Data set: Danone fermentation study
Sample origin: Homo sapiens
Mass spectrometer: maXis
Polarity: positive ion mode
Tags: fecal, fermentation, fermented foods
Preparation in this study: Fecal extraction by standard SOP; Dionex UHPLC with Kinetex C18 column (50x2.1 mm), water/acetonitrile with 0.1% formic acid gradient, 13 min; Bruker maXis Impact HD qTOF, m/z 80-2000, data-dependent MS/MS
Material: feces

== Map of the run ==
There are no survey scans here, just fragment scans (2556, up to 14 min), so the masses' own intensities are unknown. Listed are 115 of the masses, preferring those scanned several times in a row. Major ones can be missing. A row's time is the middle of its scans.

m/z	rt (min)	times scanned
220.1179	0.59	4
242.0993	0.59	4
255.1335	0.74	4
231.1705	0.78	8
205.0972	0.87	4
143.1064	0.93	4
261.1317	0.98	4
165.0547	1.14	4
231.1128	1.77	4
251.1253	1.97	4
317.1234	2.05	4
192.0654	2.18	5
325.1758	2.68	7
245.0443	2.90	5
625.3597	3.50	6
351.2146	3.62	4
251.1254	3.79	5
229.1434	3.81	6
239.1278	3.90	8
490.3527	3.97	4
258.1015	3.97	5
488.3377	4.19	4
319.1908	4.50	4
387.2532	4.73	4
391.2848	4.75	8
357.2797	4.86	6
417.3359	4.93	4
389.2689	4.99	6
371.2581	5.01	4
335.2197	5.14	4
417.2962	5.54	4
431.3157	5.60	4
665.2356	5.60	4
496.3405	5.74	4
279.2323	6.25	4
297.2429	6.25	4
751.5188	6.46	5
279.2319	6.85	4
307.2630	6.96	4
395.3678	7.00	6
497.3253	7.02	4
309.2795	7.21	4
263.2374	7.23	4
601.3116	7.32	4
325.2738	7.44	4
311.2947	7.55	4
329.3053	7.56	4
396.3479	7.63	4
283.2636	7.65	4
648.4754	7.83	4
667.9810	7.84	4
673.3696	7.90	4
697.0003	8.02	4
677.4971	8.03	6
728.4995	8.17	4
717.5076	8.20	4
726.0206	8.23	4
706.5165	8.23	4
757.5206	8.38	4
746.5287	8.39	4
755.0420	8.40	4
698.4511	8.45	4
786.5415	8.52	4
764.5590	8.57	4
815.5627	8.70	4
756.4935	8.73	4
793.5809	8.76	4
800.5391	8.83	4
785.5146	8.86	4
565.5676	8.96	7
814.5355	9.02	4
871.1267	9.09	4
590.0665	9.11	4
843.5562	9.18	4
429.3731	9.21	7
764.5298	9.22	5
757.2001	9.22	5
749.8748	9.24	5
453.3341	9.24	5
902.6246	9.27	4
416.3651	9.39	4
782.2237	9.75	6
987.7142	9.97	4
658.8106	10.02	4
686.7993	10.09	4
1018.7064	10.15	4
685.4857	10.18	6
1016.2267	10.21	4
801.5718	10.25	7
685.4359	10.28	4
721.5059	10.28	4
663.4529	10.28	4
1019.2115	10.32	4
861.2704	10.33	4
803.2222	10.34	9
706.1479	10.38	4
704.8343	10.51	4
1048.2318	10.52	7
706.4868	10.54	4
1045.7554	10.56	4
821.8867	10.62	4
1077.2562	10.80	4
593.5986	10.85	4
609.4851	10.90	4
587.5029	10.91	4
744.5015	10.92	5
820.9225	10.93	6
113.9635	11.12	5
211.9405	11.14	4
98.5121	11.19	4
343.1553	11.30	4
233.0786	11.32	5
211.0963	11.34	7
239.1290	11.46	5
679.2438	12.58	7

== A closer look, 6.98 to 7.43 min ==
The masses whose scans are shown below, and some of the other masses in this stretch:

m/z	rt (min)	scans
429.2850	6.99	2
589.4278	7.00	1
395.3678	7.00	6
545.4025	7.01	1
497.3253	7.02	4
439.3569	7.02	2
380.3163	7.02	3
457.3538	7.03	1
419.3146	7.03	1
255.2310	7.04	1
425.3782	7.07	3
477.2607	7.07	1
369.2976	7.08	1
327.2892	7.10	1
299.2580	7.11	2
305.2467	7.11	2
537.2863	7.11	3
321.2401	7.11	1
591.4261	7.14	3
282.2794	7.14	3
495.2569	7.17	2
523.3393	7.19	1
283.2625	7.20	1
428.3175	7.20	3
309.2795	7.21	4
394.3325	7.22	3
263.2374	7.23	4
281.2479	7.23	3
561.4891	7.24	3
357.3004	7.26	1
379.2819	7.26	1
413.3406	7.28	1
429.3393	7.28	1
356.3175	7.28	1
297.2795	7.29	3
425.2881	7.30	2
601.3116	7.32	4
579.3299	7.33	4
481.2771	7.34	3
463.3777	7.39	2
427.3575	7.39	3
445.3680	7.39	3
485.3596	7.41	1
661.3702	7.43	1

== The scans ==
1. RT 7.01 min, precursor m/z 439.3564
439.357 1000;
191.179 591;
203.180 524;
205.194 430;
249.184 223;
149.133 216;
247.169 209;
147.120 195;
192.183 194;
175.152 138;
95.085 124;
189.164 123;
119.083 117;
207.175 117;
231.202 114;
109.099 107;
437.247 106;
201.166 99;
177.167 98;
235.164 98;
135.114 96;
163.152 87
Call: Composition C30H47O2+; not identified further.

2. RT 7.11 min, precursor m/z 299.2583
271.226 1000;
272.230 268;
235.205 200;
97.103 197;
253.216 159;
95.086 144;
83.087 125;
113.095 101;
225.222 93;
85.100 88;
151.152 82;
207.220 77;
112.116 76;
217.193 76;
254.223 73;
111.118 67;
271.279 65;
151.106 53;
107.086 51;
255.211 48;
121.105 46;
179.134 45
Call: Losses from the precursor: C2H6O to 253.216. Fragments: 271.226 C16H31O3+, 253.216 C16H29O2+, 235.205 C16H27O+, 225.222 C15H29O+, 113.095 C7H13O+, 95.086 C7H11+. Ion C18H35O3+, likely [M+H]+ of C18H34O3; structure open.
Ranked candidates for C18H34O3 [M+H]+: 0.10 FA 18:1+1O, CCCCCCCCC1OC1CCCCCCCC(=O)O; 0.04 12-Oxooctadecanoic acid, CCCCCCC(=O)CCCCCCCCCCC(=O)O; 0.86 other

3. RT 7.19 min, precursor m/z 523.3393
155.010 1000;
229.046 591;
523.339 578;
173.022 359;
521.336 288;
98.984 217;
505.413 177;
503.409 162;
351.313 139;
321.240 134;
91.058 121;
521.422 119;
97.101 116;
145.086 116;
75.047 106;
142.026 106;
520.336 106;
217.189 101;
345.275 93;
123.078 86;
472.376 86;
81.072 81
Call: Tentative composition C31H48NaO5+. This ion alone may not settle the call.

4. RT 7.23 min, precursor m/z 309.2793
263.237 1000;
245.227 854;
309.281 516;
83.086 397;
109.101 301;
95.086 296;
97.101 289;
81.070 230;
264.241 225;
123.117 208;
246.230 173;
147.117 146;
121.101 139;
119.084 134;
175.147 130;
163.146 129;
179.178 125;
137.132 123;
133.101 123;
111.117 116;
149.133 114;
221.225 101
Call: Losses from the precursor: C2H6O to 263.237. Small ions: 109.101 C8H13+, 97.101 C7H13+, 95.086 C7H11+, 83.086 C6H11+, 81.070 C6H9+. Formula candidates: C20H37O2+ 0.78.

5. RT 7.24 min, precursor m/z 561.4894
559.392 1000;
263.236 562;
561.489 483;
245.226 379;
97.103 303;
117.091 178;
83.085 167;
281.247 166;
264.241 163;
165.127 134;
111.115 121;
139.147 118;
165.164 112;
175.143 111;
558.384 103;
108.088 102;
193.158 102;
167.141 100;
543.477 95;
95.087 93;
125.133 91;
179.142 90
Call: Tentative composition C36H65O4+. A better scan would help confirm this.

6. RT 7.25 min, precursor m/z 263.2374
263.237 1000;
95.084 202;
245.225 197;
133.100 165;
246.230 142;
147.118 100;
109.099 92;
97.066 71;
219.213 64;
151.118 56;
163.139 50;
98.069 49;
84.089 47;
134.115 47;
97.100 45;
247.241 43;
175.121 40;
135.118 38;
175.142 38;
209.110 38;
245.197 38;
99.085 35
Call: Fragments: 147.118 C11H15+, 133.100 C10H13+. Composition C18H31O+; not identified further.

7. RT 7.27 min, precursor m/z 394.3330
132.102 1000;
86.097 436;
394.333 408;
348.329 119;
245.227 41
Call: Ion C24H44NO3+, likely [M+H]+ of C24H43NO3; structure open. A better scan would help confirm this.

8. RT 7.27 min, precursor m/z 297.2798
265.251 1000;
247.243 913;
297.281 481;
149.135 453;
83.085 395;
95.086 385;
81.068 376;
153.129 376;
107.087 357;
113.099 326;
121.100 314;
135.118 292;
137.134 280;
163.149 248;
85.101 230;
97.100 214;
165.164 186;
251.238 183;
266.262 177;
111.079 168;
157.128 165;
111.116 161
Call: Losses from the precursor: C2H6O to 251.238. Tentatively the lipid FA 18:1 methyl ester (C19H36O2, [M+H]+). A better scan would help confirm this.

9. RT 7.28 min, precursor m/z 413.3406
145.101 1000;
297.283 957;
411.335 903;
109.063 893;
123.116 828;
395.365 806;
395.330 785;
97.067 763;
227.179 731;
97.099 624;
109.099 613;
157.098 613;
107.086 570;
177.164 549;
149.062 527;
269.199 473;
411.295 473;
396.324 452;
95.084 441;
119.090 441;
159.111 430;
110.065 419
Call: Losses from the precursor: H2O to 395.330. Composition C28H45O2+; not identified further.

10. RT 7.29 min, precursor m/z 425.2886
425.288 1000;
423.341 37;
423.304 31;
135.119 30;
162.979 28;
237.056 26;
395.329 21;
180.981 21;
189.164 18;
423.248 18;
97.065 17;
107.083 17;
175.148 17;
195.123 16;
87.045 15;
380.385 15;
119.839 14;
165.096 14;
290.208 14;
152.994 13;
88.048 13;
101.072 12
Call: Tentative composition C22H42NaO6+. A better scan would help confirm this.

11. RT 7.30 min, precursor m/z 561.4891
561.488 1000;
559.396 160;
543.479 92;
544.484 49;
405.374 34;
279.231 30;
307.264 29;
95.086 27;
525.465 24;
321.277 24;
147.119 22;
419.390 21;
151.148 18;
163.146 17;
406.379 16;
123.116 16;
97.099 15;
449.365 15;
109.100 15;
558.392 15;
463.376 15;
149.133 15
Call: Losses from the precursor: H2O to 543.479. Composition C36H65O4+; not identified further. A better scan would help confirm this.

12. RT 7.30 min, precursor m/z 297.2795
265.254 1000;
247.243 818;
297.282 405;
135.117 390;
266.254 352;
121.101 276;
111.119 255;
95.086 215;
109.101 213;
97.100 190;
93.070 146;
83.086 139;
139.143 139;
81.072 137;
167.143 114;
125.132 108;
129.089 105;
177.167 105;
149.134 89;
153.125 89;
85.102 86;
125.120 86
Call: Losses from the precursor: CH4O to 265.254. Composition C19H37O2+; not identified further.

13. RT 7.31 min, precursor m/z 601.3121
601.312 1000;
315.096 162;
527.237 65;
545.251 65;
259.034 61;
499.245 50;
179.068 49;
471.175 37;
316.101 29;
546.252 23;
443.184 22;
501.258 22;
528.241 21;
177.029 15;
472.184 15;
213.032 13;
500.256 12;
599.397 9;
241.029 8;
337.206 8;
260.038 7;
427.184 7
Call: Losses from the precursor: C4H8 to 545.251. Ion C28H51NaO10P+, likely [M+Na]+ of C28H51O10P; structure open.

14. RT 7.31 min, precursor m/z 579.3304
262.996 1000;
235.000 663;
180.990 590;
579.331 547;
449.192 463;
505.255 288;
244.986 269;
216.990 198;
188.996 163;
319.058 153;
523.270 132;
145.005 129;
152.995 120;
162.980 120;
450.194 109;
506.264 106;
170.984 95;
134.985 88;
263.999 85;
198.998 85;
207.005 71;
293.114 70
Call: Elutes with scan 13, and together they fit one molecule, C28H51O10P, as [M+Na]+ there and [M+H]+ here. So this ion is probably C28H52O10P+.

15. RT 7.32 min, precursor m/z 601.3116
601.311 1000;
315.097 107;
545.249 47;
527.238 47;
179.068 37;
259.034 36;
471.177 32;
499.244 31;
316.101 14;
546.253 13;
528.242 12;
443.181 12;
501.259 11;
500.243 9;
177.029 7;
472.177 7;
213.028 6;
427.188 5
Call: Losses from the precursor: C4H8 to 545.249. Assigned ions: 545.249 C24H43NaO10P+, 527.238 C24H41NaO9P+, 315.097 C12H21NaO6P+. Ion C28H51NaO10P+, likely [M+Na]+ of C28H51O10P; structure open.

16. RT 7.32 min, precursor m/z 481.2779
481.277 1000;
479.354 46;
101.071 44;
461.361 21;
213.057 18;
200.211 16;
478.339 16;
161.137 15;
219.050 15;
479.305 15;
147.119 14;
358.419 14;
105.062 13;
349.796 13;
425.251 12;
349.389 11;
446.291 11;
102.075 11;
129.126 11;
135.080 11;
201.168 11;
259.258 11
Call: Tentative composition C24H42NaO8+. This ion alone may not settle the call.

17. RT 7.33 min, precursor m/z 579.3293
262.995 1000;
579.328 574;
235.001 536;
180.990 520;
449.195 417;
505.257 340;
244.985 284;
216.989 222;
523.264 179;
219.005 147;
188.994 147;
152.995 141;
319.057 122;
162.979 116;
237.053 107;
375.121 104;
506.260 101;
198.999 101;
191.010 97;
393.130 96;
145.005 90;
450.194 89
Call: Appears at about the same time as scan 13, and the two masses fit one molecule, C28H51O10P, as [M+Na]+ there and [M+H]+ here. So this ion is probably C28H52O10P+.

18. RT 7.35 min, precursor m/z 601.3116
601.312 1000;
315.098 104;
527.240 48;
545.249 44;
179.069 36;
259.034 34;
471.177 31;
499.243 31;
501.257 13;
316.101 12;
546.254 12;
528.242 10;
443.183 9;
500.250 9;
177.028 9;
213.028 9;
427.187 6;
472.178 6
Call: Losses from the precursor: C4H8 to 545.249. Ion C28H51NaO10P+, likely [M+Na]+ of C28H51O10P; structure open.

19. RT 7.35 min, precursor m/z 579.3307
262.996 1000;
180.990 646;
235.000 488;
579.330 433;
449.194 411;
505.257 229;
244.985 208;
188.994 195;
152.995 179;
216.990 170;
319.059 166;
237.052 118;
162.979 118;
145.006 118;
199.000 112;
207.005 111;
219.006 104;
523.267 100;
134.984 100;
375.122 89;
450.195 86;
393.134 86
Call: Elutes with scan 13, and the two masses fit one molecule, C28H51O10P, as [M+Na]+ there and [M+H]+ here. That would make the ion C28H52O10P+.

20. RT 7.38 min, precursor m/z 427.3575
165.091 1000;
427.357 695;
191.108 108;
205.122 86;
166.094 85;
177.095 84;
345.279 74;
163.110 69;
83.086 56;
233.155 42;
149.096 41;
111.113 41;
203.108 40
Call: Ion C29H47O2+, likely [M+H]+ of C29H46O2; structure open. A better scan would help confirm this.
Ranked candidates for C29H46O2 [M+H]+: 0.34 CC(C)=CCCC(C)=CCCC(C)CCCC1(C)CCc2c(C)c(O)c(C)c(C)c2O1; 0.10 C=CC(C(C)CCC=C(C)CCCC(C)C)C1(C)CCc2c(C)c(O)c(C)c(C)c2O1; 0.06 Cc1c(C)c2c(c(C)c1O)CCC(C)(CCCC(C)CC=CC(C)C=CCC(C)C)O2; 0.50 other

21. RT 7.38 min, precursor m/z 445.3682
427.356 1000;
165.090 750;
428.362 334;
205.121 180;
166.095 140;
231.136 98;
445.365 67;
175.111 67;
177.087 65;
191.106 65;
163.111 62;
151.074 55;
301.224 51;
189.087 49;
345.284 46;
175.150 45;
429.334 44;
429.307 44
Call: Losses from the precursor: H2O to 427.356. Composition C29H49O3+; not identified further. A better scan would help confirm this.
Ranked candidates for C29H48O3 [M+H]+: 0.13 b-hydroxy-4b-methyl-5a-cholest-7-ene-4a-carboxylate, CC(C)CCCC(C)C1CCC2C3=CCC4C(C)(CCC(O)C4(C)C(=O)O)C3CCC21C; 0.87 other

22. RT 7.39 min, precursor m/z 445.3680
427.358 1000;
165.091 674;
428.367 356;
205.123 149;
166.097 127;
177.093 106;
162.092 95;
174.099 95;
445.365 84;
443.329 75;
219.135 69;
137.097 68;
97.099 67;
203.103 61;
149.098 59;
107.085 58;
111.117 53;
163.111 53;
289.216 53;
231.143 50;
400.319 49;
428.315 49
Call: Losses from the precursor: H2O to 427.358. Ion C29H49O3+, likely [M+H]+ of C29H48O3; structure open.
Ranked candidates for C29H48O3 [M+H]+: 0.04 Cc1c(C)c2c(c(C)c1O)CC(=O)C(C)(CCCC(C)CCCC(C)CCCC(C)C)O2; 0.03 Cc1c(C)c2c(c(C)c1O)CCC(C)(CCCC(C)CCCC(C)CCCC(C)C=O)O2 (in silico); 0.03 Cc1c(C)c2c(c(C)c1O)CCC(C)(CCCC(C)CCCC(C)CCCC1(C)CO1)O2 (in silico); 0.90 other

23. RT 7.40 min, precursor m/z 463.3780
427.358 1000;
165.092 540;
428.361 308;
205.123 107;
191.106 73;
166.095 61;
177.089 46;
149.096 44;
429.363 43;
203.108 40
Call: Losses from the precursor: 2 H2O to 427.358. Tentatively Cc1c(C)c2c(c(C)c1O)CCC(C)(CCCC(C)CCCC(C)(O)CCCC(C)(C)O)O2 or a related isomer (C29H50O4, [M+H]+).
Ranked candidates for C29H50O4 [M+H]+: 0.37 Cc1c(C)c2c(c(C)c1O)CCC(C)(CCCC(C)CCCC(C)(O)CCCC(C)(C)O)O2; 0.10 CC1=C(C)C(=O)C(CCC(C)(O)CCCC(C)CCCC(C)CCCC(C)(C)O)=C(C)C1=O; 0.09 Cc1c(C)c2c(c(C)c1O)CCC(C)(CCCC(C)CC(O)CC(C)CCCC(C)(C)O)O2; 0.04 Cc1c(C)c2c(c(C)c1O)CC(O)C(C)(CCCC(C)CCCC(C)CCCC(C)CO)O2 (in silico); 0.40 other

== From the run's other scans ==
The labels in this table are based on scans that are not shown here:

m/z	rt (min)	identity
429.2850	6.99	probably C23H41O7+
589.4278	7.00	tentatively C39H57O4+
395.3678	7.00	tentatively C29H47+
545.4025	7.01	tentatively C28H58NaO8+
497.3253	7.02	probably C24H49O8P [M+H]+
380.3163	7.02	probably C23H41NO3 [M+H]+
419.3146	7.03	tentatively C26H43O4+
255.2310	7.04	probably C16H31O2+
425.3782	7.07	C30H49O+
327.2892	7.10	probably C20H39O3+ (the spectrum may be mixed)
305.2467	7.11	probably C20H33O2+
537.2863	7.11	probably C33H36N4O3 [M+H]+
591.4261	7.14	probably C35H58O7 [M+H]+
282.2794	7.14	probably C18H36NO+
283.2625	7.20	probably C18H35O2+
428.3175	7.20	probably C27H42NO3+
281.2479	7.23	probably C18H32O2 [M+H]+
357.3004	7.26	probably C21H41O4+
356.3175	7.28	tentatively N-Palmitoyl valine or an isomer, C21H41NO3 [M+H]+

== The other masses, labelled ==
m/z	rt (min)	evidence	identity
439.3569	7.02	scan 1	C30H47O2+
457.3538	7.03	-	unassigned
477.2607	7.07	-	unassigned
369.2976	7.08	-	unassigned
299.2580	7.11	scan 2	probably C18H34O3 [M+H]+
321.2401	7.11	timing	probably [M+Na]+ of the molecule that gives 299.2580 (C18H34O3)
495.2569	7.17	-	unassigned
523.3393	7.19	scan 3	tentatively C31H48NaO5+
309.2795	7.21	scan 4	unassigned
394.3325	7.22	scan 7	probably C24H43NO3 [M+H]+
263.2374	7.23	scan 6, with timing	probably [M+H-H2O]+ of the molecule that gives 281.2479 (C18H32O2)
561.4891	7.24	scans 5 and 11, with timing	probably [2M+H]+ of the molecule that gives 281.2479 (C18H32O2)
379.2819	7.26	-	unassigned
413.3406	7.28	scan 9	probably C28H45O2+
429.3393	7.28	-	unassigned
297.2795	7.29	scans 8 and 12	tentatively FA 18:1 methyl ester, C19H36O2 [M+H]+
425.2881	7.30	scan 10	tentatively C22H42NaO6+
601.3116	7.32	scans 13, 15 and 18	probably C28H51O10P [M+Na]+
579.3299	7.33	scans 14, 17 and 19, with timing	probably [M+H]+ of the molecule that gives 601.3116 (C28H51O10P)
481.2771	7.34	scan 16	tentatively C24H42NaO8+
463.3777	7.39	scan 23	tentatively Cc1c(C)c2c(c(C)c1O)CCC(C)(CCCC(C)CCCC(C)(O)CCCC(C)(C)O)O2 or an isomer, C29H50O4 [M+H]+
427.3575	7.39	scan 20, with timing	probably [M+H-2H2O]+ of the molecule that gives 463.3777 (C29H50O4)
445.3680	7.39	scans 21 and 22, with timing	probably [M+H-H2O]+ of the molecule that gives 463.3777 (C29H50O4)
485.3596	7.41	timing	probably [M+Na]+ of the molecule that gives 463.3777 (C29H50O4)
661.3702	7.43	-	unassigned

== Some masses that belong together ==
- At 7.11 min, 2 masses probably come from one molecule, C18H34O3: 299.2580 [M+H]+ and 321.2401 [M+Na]+.
- At 7.23 min, 3 masses probably come from one molecule, C18H32O2: 281.2479 [M+H]+, 263.2374 [M+H-H2O]+ and 561.4891 [2M+H]+.
- At 7.32 min, 2 masses probably come from one molecule, C28H51O10P: 601.3116 [M+Na]+ and 579.3299 [M+H]+.
- At 7.39 min, 4 masses probably come from one molecule, tentatively Cc1c(C)c2c(c(C)c1O)CCC(C)(CCCC(C)CCCC(C)(O)CCCC(C)(C)O)O2 or an isomer (C29H50O4): 463.3777 [M+H]+, 485.3596 [M+Na]+, 445.3680 [M+H-H2O]+ and 427.3575 [M+H-2H2O]+.